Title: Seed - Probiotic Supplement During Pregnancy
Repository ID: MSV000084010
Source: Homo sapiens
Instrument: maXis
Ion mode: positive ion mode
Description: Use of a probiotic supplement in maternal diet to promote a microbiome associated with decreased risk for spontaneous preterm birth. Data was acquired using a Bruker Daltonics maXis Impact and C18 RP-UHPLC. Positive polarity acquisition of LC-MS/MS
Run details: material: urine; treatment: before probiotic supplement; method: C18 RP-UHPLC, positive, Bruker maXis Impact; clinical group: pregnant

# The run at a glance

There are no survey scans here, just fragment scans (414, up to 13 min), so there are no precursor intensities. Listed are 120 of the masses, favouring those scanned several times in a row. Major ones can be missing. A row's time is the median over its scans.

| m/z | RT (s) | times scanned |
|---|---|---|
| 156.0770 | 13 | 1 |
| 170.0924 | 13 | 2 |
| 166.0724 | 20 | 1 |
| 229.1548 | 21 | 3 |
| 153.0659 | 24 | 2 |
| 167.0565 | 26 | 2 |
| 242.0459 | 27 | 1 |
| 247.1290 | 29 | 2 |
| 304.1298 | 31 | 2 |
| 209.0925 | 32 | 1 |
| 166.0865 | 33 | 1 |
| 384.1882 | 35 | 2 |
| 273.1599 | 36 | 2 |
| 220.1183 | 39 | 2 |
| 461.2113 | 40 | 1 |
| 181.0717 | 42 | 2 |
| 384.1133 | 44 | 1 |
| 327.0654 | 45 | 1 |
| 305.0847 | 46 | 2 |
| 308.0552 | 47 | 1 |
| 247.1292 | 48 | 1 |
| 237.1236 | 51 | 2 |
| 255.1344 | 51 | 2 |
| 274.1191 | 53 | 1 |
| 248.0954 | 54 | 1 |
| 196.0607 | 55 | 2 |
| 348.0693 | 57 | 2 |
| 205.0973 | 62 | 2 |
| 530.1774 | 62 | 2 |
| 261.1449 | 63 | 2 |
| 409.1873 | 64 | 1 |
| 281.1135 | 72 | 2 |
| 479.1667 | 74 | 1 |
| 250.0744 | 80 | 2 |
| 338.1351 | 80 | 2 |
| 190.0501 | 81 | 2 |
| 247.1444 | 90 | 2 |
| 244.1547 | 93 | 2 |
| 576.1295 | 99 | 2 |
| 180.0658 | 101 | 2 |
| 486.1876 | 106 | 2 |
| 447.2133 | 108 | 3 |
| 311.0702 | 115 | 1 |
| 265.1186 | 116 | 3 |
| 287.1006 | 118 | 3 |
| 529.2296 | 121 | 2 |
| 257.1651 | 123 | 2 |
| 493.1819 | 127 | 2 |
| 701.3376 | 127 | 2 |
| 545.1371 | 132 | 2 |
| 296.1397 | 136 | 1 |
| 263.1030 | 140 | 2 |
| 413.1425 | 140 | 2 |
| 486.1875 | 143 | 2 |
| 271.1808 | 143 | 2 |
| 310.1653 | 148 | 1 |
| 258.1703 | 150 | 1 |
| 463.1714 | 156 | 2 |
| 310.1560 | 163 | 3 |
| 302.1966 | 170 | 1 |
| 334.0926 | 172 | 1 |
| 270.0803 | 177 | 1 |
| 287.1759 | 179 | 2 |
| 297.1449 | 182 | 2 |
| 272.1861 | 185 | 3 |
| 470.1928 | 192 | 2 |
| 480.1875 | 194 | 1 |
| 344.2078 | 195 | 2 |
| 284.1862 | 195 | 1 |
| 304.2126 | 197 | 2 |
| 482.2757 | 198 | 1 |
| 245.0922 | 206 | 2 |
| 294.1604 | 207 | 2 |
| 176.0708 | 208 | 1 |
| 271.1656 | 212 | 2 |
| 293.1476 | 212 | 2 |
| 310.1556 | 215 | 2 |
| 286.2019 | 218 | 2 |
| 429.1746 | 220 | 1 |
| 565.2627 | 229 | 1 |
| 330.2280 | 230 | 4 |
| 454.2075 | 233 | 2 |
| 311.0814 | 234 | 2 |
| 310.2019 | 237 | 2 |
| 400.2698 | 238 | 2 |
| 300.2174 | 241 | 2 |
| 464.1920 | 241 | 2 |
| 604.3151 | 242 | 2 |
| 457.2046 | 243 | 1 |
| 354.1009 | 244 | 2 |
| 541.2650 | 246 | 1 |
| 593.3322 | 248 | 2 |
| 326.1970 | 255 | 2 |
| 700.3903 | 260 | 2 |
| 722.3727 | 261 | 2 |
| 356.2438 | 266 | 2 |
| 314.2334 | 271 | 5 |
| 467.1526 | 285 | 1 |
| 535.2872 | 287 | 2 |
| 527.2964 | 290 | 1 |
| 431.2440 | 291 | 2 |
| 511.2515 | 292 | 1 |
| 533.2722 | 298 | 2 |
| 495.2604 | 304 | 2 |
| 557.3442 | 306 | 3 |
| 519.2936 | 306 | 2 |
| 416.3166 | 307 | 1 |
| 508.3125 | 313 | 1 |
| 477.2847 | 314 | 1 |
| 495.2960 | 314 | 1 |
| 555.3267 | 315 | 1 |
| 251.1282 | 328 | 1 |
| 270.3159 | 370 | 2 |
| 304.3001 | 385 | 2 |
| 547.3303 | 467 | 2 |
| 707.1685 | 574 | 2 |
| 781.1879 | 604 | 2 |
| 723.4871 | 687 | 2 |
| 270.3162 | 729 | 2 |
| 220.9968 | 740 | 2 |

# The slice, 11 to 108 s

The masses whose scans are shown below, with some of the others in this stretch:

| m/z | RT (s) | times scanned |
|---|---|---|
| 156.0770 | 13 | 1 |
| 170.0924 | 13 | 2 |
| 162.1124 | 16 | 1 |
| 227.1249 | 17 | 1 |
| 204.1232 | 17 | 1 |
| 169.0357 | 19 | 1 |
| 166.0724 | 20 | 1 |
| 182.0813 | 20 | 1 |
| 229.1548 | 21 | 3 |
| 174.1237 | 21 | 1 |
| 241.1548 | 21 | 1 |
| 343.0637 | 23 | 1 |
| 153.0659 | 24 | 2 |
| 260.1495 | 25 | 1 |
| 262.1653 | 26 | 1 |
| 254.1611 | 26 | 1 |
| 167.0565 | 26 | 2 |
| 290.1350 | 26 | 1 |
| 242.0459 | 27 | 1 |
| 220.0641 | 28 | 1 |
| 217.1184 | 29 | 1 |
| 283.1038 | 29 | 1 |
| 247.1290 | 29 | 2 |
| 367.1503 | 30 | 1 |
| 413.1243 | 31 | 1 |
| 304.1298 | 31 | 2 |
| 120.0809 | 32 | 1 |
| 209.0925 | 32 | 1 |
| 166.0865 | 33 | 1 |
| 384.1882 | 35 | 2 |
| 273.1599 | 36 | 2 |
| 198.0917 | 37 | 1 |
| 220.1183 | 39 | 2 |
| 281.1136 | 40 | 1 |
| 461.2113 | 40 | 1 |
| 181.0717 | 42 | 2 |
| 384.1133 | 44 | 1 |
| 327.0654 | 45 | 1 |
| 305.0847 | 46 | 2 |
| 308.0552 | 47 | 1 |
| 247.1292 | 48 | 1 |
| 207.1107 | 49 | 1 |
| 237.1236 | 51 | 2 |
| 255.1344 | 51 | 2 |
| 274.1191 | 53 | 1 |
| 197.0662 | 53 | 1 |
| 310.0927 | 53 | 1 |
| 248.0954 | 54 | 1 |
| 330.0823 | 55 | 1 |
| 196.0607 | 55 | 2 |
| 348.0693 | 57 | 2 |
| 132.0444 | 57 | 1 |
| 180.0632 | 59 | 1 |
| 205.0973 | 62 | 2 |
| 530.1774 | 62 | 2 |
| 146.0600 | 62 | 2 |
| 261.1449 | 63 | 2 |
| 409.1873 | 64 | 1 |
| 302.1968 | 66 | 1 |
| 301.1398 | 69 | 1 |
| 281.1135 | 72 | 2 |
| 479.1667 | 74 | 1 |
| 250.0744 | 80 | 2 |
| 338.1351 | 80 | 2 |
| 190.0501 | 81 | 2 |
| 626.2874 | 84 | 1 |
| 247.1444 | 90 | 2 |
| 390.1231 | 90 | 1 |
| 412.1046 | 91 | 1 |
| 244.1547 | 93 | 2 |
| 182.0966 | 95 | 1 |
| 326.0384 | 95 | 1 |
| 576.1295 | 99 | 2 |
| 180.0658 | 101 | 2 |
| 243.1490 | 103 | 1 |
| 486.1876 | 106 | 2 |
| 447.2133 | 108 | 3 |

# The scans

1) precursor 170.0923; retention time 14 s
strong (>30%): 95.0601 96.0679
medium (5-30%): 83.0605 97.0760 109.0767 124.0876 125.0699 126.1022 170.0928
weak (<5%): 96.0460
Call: Putatively 3-methylhistidine (C7H11N3O2, [M+H]+): Cn1cncc1CC(N)C(=O)O The isomer 1-Methyl-L-histidine (Cn1cnc(CC(N)C(=O)O)c1) fits about as well.
Peak assignments: 170.0928 C7H12N3O2+ precursor; 126.1022 C6H12N3+; 109.0767 C6H9N2+; 97.0760 C5H9N2+; 95.0601 C5H7N2+; 83.0605 C4H7N2+

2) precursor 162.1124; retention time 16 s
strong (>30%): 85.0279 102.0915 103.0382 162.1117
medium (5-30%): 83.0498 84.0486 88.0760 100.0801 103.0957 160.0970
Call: The ion is C7H16NO3+.
Peak assignments: 162.1117 C7H16NO3+ precursor; 103.0382 C4H7O3+; 102.0915 C5H12NO+; 88.0760 C4H10NO+; 85.0279 C4H5O2+; 83.0498 C5H7O+

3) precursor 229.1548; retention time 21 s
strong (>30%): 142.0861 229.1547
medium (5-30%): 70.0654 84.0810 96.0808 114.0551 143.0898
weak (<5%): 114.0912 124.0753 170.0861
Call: The ion is C11H21N2O3+.
Peak assignments: 229.1547 C11H21N2O3+ precursor; 142.0861 C7H12NO2+; 124.0753 C7H10NO+; 114.0912 C6H12NO+; 114.0551 C5H8NO2+; 96.0808 C6H10N+; 84.0810 C5H10N+; 70.0654 C4H8N+

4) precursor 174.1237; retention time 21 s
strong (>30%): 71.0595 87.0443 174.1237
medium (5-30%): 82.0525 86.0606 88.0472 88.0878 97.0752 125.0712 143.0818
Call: C7H16N3O2+; most likely C7H15N3O2 as [M+H]+. No structure assigned.
Peak assignments: 174.1237 C7H16N3O2+ precursor; 143.0818 C6H11N2O2+; 125.0712 C6H9N2O+; 97.0752 C5H9N2+; 88.0878 C3H10N3+; 87.0443 C4H7O2+; 86.0606 C4H8NO+; 71.0595 C3H7N2+

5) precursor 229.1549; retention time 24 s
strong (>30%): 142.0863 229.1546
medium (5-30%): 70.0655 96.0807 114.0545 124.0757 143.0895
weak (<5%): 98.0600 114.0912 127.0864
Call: The ion is C11H21N2O3+.
Peak assignments: 229.1546 C11H21N2O3+ precursor; 142.0863 C7H12NO2+; 127.0864 C6H11N2O+; 124.0757 C7H10NO+; 114.0912 C6H12NO+; 114.0545 C5H8NO2+; 96.0807 C6H10N+; 70.0655 C4H8N+

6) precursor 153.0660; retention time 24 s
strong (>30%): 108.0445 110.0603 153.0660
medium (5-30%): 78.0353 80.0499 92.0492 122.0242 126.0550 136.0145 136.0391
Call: The ion is C7H9N2O2+. Class: Pyridines and derivatives.
Peak assignments: 153.0660 C7H9N2O2+ precursor; 136.0391 C7H6NO2+; 126.0550 C6H8NO2+; 122.0242 C6H4NO2+; 110.0603 C6H8NO+; 108.0445 C6H6NO+; 92.0492 C6H6N+; 80.0499 C5H6N+

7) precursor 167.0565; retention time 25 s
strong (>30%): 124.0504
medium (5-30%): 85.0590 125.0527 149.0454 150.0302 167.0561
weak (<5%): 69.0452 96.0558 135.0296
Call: C6H7N4O2+; most likely C6H6N4O2 as [M+H]+. No structure assigned.
Chance of each structure for C6H6N4O2 [M+H]+: 7-methylxanthine, Cn1cnc2nc(O)nc(O)c21: 0.12; Cn1c(O)nc(O)c2ncnc1-2 (in silico): 0.05; none of these: 0.83
Peak assignments: 167.0561 C6H7N4O2+ precursor; 150.0302 C6H4N3O2+; 149.0454 C6H5N4O+; 124.0504 C5H6N3O+; 96.0558 C4H6N3+; 69.0452 C3H5N2+

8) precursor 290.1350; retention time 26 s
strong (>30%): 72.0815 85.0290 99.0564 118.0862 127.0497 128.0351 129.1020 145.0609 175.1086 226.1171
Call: C11H20N3O6+; most likely C11H19N3O6 as [M+H]+. No structure assigned.
Chance of each structure for C11H19N3O6 [M+H]+: Asp-Gly-Val, CC(C)C(NC(=O)CNC(=O)C(N)CC(=O)O)C(=O)O: 0.10; CC(C)C(NC(=O)CNC(=O)CC(N)C(=O)O)C(=O)O (in silico): 0.07; none of these: 0.83
Peak assignments: 175.1086 C7H15N2O3+; 145.0609 C5H9N2O3+; 129.1020 C6H13N2O+; 128.0351 C5H6NO3+; 127.0497 C5H7N2O2+; 118.0862 C5H12NO2+; 85.0290 C4H5O2+; 72.0815 C4H10N+

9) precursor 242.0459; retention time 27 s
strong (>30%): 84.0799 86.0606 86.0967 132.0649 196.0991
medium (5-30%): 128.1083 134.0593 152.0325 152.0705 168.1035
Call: C8H13NNaO4S+; most likely C8H13NO4S as [M+Na]+. No structure assigned. Another ion of the same compound would help confirm this.
Peak assignments: 152.0705 C8H10NO2+; 152.0325 C5H7NNaO3+; 134.0593 C8H8NO+; 132.0649 C5H10NO3+; 86.0967 C5H12N+; 86.0606 C4H8NO+; 84.0799 C5H10N+

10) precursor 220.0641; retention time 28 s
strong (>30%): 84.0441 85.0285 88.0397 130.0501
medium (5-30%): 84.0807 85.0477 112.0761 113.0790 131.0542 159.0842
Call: Appears at about the same time as scan 9, and together they fit one molecule, C8H13NO4S, as [M+Na]+ there and [M+H]+ here. That would make the ion C8H14NO4S+.
Peak assignments: 130.0501 C5H8NO3+; 112.0761 C6H10NO+; 88.0397 C3H6NO2+; 85.0285 C4H5O2+; 84.0807 C5H10N+; 84.0441 C4H6NO+

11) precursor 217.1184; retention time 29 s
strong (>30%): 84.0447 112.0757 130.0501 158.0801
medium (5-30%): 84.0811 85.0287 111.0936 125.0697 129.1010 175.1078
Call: C9H17N2O4+; most likely C9H16N2O4 as [M+H]+. No structure assigned.
Chance of each structure for C9H16N2O4 [M+H]+: N-acetyltheanine, CCNC(=O)CCC(NC(C)=O)C(=O)O: 0.21; none of these: 0.79
Peak assignments: 175.1078 C7H15N2O3+; 130.0501 C5H8NO3+; 112.0757 C6H10NO+; 85.0287 C4H5O2+; 84.0811 C5H10N+; 84.0447 C4H6NO+

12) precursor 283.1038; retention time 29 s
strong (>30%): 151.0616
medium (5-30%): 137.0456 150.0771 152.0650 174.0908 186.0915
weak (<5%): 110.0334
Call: C11H15N4O5+; most likely C11H14N4O5 as [M+H]+. No structure assigned.
Chance of each structure for C11H14N4O5 [M+H]+: 1-Methylinosine, Cn1cnc2c(ncn2C2OC(CO)C(O)C2O)c1=O: 0.06; 6-O-methylinosine, COc1ncnc2c1ncn2C1OC(CO)C(O)C1O: 0.05; none of these: 0.89
Peak assignments: 174.0908 C9H10N4+•; 151.0616 C6H7N4O+; 150.0771 C5H12NO4+; 137.0456 C5H5N4O+

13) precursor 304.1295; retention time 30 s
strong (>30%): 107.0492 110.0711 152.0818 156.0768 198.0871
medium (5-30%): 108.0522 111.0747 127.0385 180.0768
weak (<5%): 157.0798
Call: C15H18N3O4+; most likely C15H17N3O4 as [M+H]+. No structure assigned.
Peak assignments: 198.0871 C8H12N3O3+; 180.0768 C8H10N3O2+; 156.0768 C6H10N3O2+; 152.0818 C7H10N3O+; 127.0385 C6H7O3+; 110.0711 C5H8N3+; 107.0492 C7H7O+

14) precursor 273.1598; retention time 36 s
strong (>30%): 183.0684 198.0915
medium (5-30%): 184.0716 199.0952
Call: C16H21N2O2+; most likely C16H20N2O2 as [M+H]+. No structure assigned.
Chance of each structure for C16H20N2O2 [M+H]+: 4-[1-[2-(methylamino)ethoxy]-1-pyridin-2-ylethyl]phenol, CNCCOC(C)(c1ccc(O)cc1)c1ccccn1: 0.09; CNCCOC(C)(c1cccc(O)c1)c1ccccn1 (in silico): 0.04; none of these: 0.87
Peak assignments: 198.0915 C13H12NO+; 183.0684 C12H9NO+•

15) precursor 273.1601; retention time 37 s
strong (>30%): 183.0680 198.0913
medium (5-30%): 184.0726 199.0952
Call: C16H21N2O2+; most likely C16H20N2O2 as [M+H]+. No structure assigned.
Chance of each structure for C16H20N2O2 [M+H]+: 4-[1-[2-(methylamino)ethoxy]-1-pyridin-2-ylethyl]phenol, CNCCOC(C)(c1ccc(O)cc1)c1ccccn1: 0.09; CNCCOC(C)(c1cccc(O)c1)c1ccccn1 (in silico): 0.04; none of these: 0.87
Peak assignments: 198.0913 C13H12NO+; 183.0680 C12H9NO+•

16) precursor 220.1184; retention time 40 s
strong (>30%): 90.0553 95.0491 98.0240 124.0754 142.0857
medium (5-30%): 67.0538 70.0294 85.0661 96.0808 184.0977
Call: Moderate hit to pantothenic acid, CC(C)(CO)C(O)C(=O)NCCC(=O)O; C9H17NO5 as [M+H]+. The formula is firmer than the structure.
Peak assignments: 184.0977 C9H14NO3+; 142.0857 C7H12NO2+; 124.0754 C7H10NO+; 98.0240 C4H4NO2+; 96.0808 C6H10N+; 95.0491 C6H7O+; 90.0553 C3H8NO2+; 70.0294 C3H4NO+; 67.0538 C5H7+

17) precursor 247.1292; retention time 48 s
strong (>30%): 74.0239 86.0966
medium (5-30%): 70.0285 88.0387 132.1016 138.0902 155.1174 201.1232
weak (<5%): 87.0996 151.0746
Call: C10H19N2O5+; most likely C10H18N2O5 as [M+H]+. No structure assigned.
Chance of each structure for C10H18N2O5 [M+H]+: beta-Aspartylleucine, CC(C)CC(NC(=O)CC(N)C(=O)O)C(=O)O: 0.43; Asp-Ile, CCC(C)C(NC(=O)C(N)CC(=O)O)C(=O)O: 0.03; none of these: 0.54
Peak assignments: 201.1232 C9H17N2O3+; 155.1174 C8H15N2O+; 151.0746 C9H11O2+; 132.1016 C6H14NO2+; 88.0387 C3H6NO2+; 86.0966 C5H12N+; 74.0239 C2H4NO2+; 70.0285 C3H4NO+

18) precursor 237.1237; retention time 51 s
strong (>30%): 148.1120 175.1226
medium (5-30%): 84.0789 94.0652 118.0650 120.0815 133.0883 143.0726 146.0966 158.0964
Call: The ion is C12H17N2O3+.
Peak assignments: 175.1226 C11H15N2+; 158.0964 C11H12N+; 148.1120 C10H14N+; 146.0966 C10H12N+; 143.0726 C10H9N+•; 120.0815 C8H10N+; 118.0650 C8H8N+; 94.0652 C6H8N+

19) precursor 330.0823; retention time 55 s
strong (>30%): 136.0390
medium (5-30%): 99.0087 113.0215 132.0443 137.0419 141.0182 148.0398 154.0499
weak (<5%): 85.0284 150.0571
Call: C13H16NO9+; most likely C13H15NO9 as [M+H]+. No structure assigned.
Peak assignments: 154.0499 C7H8NO3+; 148.0398 C8H6NO2+; 141.0182 C6H5O4+; 136.0390 C7H6NO2+; 132.0443 C8H6NO+; 99.0087 C4H3O3+; 85.0284 C4H5O2+

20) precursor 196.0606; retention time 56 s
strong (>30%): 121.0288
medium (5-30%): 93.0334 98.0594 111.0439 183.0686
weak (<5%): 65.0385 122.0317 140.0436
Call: The ion is C9H10NO4+.
Peak assignments: 121.0288 C7H5O2+; 111.0439 C6H7O2+; 98.0594 C5H8NO+; 93.0334 C6H5O+; 65.0385 C5H5+

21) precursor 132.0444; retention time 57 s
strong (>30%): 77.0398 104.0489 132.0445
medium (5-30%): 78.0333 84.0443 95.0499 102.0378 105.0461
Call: The ion is C8H6NO+.
Chance of each structure for C8H5NO [M+H]+: 4-cyanobenzaldehyde, N#Cc1ccc(C=O)cc1: 0.09; indol-5-one, O=C1C=CC2=NC=CC2=C1: 0.04; 3-methylidene-6-oxocyclohexa-1,4-diene-1-carbonitrile, C=C1C=CC(=O)C(C#N)=C1: 0.03; none of these: 0.84
Peak assignments: 132.0445 C8H6NO+ precursor; 104.0489 C7H6N+; 78.0333 C5H4N+

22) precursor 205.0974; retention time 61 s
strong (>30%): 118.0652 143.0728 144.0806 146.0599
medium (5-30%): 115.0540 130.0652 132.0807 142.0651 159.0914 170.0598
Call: Putatively Tryptophan (C11H12N2O2, [M+H]+): NC(Cc1c[nH]c2ccccc12)C(=O)O.
Peak assignments: 170.0598 C11H8NO+; 159.0914 C10H11N2+ tryptophan immonium; 146.0599 C9H8NO+; 144.0806 C10H10N+; 143.0728 C10H9N+•; 142.0651 C10H8N+; 132.0807 C9H10N+ (*Cc1c[nH]c2ccccc12); 130.0652 C9H8N+ indolylmethyl (quinolinium); 118.0652 C8H8N+ (*c1c[nH]c2ccccc12); 115.0540 C9H7+

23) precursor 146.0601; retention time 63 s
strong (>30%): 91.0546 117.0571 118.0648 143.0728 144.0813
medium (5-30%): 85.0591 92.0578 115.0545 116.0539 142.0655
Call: The ion is C9H8NO+. Class: Indoles and derivatives. Possibly formed in the source.
Peak assignments: 118.0648 C8H8N+; 117.0571 C8H7N+•; 91.0546 C7H7+

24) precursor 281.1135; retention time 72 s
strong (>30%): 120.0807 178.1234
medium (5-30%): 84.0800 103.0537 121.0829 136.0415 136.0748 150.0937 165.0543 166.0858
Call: C13H17N2O5+; most likely C13H16N2O5 as [M+H]+. No structure assigned. Class: Carboxylic acids and derivatives.
Chance of each structure for C13H16N2O5 [M+H]+: H-phe-asp-oh, NC(Cc1ccccc1)C(=O)NC(CC(=O)O)C(=O)O: 0.09; Asp-Phe, NC(CC(=O)O)C(=O)NC(Cc1ccccc1)C(=O)O: 0.04; beta-aspartyl-phenylalanine, NC(CC(=O)NC(Cc1ccccc1)C(=O)O)C(=O)O: 0.03; none of these: 0.84
Peak assignments: 178.1234 C11H16NO+; 166.0858 C9H12NO2+; 165.0543 C9H9O3+; 136.0748 C8H10NO+; 120.0807 C8H10N+; 103.0537 C8H7+; 84.0800 C5H10N+

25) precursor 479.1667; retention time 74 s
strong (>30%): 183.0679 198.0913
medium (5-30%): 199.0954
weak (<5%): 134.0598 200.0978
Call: Tentative composition C22H27N2O10+. This scan alone may not settle the call.
Peak assignments: 198.0913 C13H12NO+; 183.0679 C12H9NO+•; 134.0598 C8H8NO+

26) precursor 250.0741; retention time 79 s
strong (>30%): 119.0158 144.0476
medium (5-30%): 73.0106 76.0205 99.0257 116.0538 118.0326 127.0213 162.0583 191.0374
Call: C9H16NO5S+; most likely C9H15NO5S as [M+H]+. No structure assigned.
Chance of each structure for C9H15NO5S [M+H]+: CC(=O)NC(CSCC(C)C(=O)O)C(=O)O: 0.26; 2-(2-acetamido-2-carboxyethyl)sulfanylbutanoic acid, CCC(SCC(NC(C)=O)C(=O)O)C(=O)O: 0.03; CC(=O)NC(CSCCCC(=O)O)C(=O)O (in silico): 0.03; none of these: 0.68
Peak assignments: 191.0374 C7H11O4S+; 162.0583 C6H12NO2S+; 144.0476 C6H10NOS+; 127.0213 C6H7OS+; 119.0158 C4H7O2S+; 118.0326 C4H8NOS+; 116.0538 C5H10NS+; 99.0257 C5H7S+; 73.0106 C3H5S+

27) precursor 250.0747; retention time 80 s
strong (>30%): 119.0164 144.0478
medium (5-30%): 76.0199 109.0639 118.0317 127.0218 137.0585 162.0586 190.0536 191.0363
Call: C9H16NO5S+; most likely C9H15NO5S as [M+H]+. No structure assigned.
Chance of each structure for C9H15NO5S [M+H]+: CC(=O)NC(CSCC(C)C(=O)O)C(=O)O: 0.26; 2-(2-acetamido-2-carboxyethyl)sulfanylbutanoic acid, CCC(SCC(NC(C)=O)C(=O)O)C(=O)O: 0.03; CC(=O)NC(CSCCCC(=O)O)C(=O)O (in silico): 0.03; none of these: 0.68
Peak assignments: 190.0536 C7H12NO3S+; 162.0586 C6H12NO2S+; 144.0478 C6H10NOS+; 127.0218 C6H7OS+; 119.0164 C4H7O2S+; 118.0317 C4H8NOS+; 109.0639 C7H9O+

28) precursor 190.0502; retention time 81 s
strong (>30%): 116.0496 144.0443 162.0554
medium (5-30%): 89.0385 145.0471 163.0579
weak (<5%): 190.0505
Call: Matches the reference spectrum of Kynurenic acid. Formula C10H7NO3, ion [M+H]+, structure c1ccc2c(=O)cc(C(=O)O)[nH]c2c1. The isomer 1-oxo-1,2-dihydroisoquinoline-3-carboxylic acid (O=C(O)c1cc2ccccc2c(=O)[nH]1) fits about as well.
Peak assignments: 190.0505 C10H8NO3+ precursor; 162.0554 C9H8NO2+; 144.0443 C9H6NO+; 116.0496 C8H6N+; 89.0385 C7H5+

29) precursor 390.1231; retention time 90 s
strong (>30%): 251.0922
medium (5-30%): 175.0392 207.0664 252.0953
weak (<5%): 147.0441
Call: C16H24NO8S+; most likely C16H24NO8S as [M]+. No structure assigned. Class: Cinnamic acids and derivatives.
Chance of each structure for C16H24NO8S [M]+: COc1cc(C=CC(=O)OCC[N+](C)(C)C)cc(OC)c1OS(=O)(=O)O (in silico): 0.15; none of these: 0.85
Peak assignments: 251.0922 C13H15O5+; 175.0392 C10H7O3+; 147.0441 C9H7O2+

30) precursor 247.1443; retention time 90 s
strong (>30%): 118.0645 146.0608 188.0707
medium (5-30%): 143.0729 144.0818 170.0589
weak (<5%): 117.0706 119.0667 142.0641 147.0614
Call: The ion is C14H19N2O2+.
Peak assignments: 188.0707 C11H10NO2+; 146.0608 C9H8NO+; 144.0818 C10H10N+; 143.0729 C10H9N+•; 118.0645 C8H8N+; 117.0706 C9H9+

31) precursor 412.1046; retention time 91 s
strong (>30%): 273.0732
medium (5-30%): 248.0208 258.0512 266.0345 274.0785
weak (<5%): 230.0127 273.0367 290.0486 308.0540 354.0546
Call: The ion is C16H23NNaO8S+. Another ion of the same compound would help confirm this.
Peak assignments: 273.0732 C13H14NaO5+; 248.0208 C6H11NNaO6S+; 230.0127 C8H8NO5S+

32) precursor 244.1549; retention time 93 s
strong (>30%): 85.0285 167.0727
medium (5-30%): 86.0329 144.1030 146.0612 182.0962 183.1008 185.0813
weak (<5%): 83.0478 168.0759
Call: acylcarnitine; CAR 5:1; C12H21NO4; [M+H]+.
Peak assignments: 185.0813 C9H13O4+; 144.1030 C7H14NO2+; 85.0285 C4H5O2+

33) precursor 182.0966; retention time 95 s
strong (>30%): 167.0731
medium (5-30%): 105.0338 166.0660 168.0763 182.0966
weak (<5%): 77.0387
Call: C13H12N+; most likely C13H11N as [M+H]+. No structure assigned.
Peak assignments: 182.0966 C13H12N+ precursor; 167.0731 C12H9N+•; 166.0660 C12H8N+

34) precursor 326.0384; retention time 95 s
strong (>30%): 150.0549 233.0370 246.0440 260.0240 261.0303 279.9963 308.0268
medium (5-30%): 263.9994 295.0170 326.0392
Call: Likely Urothion, CSc1c(C(O)CO)sc2nc3nc(N)[nH]c(=O)c3nc12 (C11H11N5O3S2, [M+H]+).
Chance of each structure for C11H11N5O3S2 [M+H]+: Urothion, CSc1c(C(O)CO)sc2nc3nc(N)[nH]c(=O)c3nc12: 0.77; none of these: 0.23
Peak assignments: 326.0392 C11H12N5O3S2+ precursor; 308.0268 C11H10N5O2S2+; 279.9963 C9H6N5O2S2+; 260.0240 C10H6N5O2S+; 246.0440 C10H8N5OS+; 233.0370 C9H7N5OS+•; 150.0549 C8H8NO2+

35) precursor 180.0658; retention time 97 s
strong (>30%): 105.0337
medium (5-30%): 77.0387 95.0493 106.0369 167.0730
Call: The ion is C9H10NO3+.
Peak assignments: 105.0337 C7H5O+; 95.0493 C6H7O+; 77.0387 C6H5+

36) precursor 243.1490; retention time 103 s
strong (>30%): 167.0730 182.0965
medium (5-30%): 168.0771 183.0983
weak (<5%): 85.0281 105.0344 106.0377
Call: The ion is C15H19N2O+.
Chance of each structure for C15H18N2O [M+H]+: 2-(1-phenyl-1-pyridin-2-ylethoxy)ethanamine, CC(OCCN)(c1ccccc1)c1ccccn1: 0.16; C[N+](C)([O-])CC(c1ccccc1)c1ccccn1 (in silico): 0.03; none of these: 0.81
Peak assignments: 182.0965 C13H12N+; 167.0730 C12H9N+•

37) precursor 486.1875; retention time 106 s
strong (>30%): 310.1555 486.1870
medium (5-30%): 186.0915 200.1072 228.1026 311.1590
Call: Tentatively Cc1nccn1CC1CCc2c(c3cccc(OC4OC(C(=O)O)C(O)C(O)C4O)c3n2C)C1=O or a related isomer (C24H27N3O8, [M+H]+). Class: Indoles and derivatives.
Chance of each structure for C24H27N3O8 [M+H]+: Cc1nccn1CC1CCc2c(c3cccc(OC4OC(C(=O)O)C(O)C(O)C4O)c3n2C)C1=O: 0.36; none of these: 0.64
Peak assignments: 486.1870 C24H28N3O8+ precursor; 310.1555 C18H20N3O2+; 228.1026 C14H14NO2+; 200.1072 C13H14NO+; 186.0915 C12H12NO+

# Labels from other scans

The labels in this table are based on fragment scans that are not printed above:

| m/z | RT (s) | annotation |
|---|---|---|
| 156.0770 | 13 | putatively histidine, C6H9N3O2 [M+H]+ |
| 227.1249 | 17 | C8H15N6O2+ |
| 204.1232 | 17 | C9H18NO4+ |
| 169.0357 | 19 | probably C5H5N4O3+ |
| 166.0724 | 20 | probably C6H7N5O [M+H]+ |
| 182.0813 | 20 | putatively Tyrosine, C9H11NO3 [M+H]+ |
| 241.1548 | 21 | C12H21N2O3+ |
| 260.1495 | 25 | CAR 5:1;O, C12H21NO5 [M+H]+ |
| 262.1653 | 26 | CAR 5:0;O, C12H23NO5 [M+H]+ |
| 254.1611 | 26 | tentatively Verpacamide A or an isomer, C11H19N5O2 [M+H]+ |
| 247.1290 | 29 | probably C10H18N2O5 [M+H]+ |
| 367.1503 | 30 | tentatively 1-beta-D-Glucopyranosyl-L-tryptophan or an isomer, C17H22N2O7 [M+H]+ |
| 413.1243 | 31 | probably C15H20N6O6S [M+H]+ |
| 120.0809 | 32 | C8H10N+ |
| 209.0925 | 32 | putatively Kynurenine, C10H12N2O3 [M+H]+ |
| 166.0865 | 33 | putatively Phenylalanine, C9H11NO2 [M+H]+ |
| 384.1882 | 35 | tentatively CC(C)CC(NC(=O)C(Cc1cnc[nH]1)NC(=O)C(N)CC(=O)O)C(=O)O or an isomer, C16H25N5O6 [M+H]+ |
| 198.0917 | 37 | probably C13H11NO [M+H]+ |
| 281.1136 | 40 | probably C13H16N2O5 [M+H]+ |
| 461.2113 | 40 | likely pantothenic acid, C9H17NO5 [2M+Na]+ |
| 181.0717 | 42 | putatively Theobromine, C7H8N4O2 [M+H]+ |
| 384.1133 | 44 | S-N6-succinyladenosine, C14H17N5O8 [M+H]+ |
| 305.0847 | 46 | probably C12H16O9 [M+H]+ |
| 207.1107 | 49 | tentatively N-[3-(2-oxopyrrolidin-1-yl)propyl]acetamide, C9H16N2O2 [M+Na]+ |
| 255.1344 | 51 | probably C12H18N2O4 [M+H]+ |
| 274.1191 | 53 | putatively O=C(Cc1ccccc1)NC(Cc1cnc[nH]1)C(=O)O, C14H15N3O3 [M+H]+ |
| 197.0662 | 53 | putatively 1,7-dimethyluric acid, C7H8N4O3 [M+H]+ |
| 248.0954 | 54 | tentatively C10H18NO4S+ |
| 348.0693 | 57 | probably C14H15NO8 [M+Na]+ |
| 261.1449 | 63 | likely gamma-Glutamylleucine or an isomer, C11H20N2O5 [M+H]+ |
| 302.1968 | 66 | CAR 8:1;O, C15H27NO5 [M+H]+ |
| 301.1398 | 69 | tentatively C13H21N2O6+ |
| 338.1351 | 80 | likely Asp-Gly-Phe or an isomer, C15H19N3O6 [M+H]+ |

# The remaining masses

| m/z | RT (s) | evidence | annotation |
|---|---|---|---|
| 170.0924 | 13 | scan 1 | putatively 3-methylhistidine or an isomer, C7H11N3O2 [M+H]+ |
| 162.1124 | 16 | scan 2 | C7H16NO3+ |
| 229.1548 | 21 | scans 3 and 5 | C11H21N2O3+ |
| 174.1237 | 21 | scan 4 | probably C7H15N3O2 [M+H]+ |
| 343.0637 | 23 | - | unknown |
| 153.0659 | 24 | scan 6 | C7H9N2O2+ |
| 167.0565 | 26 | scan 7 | probably C6H6N4O2 [M+H]+ |
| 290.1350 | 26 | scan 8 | probably C11H19N3O6 [M+H]+ |
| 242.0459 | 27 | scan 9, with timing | probably [M+Na]+ of the molecule that gives 220.0641 (C8H13NO4S) |
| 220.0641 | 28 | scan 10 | probably C8H13NO4S [M+H]+ |
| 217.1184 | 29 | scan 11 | probably C9H16N2O4 [M+H]+ |
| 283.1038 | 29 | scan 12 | probably C11H14N4O5 [M+H]+ |
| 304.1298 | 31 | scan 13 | probably C15H17N3O4 [M+H]+ |
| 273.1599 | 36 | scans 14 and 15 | probably C16H20N2O2 [M+H]+ |
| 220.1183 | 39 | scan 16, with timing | probably [M+H]+ of the molecule that gives 461.2113 (likely pantothenic acid) |
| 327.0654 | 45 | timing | probably [M+Na]+ of the molecule that gives 305.0847 (C12H16O9) |
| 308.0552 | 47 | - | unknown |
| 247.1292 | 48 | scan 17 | probably C10H18N2O5 [M+H]+ |
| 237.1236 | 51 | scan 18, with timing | probably [M+H-H2O]+ of the molecule that gives 255.1344 (C12H18N2O4) |
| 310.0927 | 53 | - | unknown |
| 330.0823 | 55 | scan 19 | probably C13H15NO9 [M+H]+ |
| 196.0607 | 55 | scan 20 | C9H10NO4+ |
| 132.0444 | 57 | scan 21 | C8H6NO+ |
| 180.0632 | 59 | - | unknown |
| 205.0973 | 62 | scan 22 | putatively Tryptophan, C11H12N2O2 [M+H]+ |
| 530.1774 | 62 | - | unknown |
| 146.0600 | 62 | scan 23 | C9H8NO+ |
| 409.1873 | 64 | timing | probably [2M+H]+ of the molecule that gives 205.0973 (putatively Tryptophan) |
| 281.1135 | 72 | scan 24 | probably C13H16N2O5 [M+H]+ |
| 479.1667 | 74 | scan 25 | tentatively C22H27N2O10+ |
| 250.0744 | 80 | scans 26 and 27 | probably C9H15NO5S [M+H]+ |
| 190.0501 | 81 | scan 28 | putatively Kynurenic acid or an isomer, C10H7NO3 [M+H]+ |
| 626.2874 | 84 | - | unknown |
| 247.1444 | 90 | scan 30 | C14H19N2O2+ |
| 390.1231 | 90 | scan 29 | probably C16H24NO8S [M]+ |
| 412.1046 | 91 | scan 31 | probably C16H23NNaO8S+ |
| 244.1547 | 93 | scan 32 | CAR 5:1, C12H21NO4 [M+H]+ |
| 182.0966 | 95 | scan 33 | probably C13H11N [M+H]+ |
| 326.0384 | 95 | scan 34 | likely Urothion, C11H11N5O3S2 [M+H]+ |
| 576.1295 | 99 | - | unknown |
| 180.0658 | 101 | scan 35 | C9H10NO3+ |
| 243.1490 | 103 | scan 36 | C15H19N2O+ |
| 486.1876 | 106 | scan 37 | tentatively Cc1nccn1CC1CCc2c(c3cccc(OC4OC(C(=O)O)C(O)C(O)C4O)c3n2C)C1=O or an isomer, C24H27N3O8 [M+H]+ |
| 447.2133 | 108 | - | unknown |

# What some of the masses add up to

- At 28 s, 2 masses probably come from one molecule, C8H13NO4S: 220.0641 [M+H]+ and 242.0459 [M+Na]+.
- At 40 s, 2 masses probably come from one molecule, likely pantothenic acid (C9H17NO5): 461.2113 [2M+Na]+ and 220.1183 [M+H]+.
- At 46 s, 2 masses probably come from one molecule, C12H16O9: 305.0847 [M+H]+ and 327.0654 [M+Na]+.
- At 51 s, 2 masses probably come from one molecule, C12H18N2O4: 255.1344 [M+H]+ and 237.1236 [M+H-H2O]+.
- At 62 s, 2 masses probably come from one molecule, putatively Tryptophan (C11H12N2O2): 205.0973 [M+H]+ and 409.1873 [2M+H]+.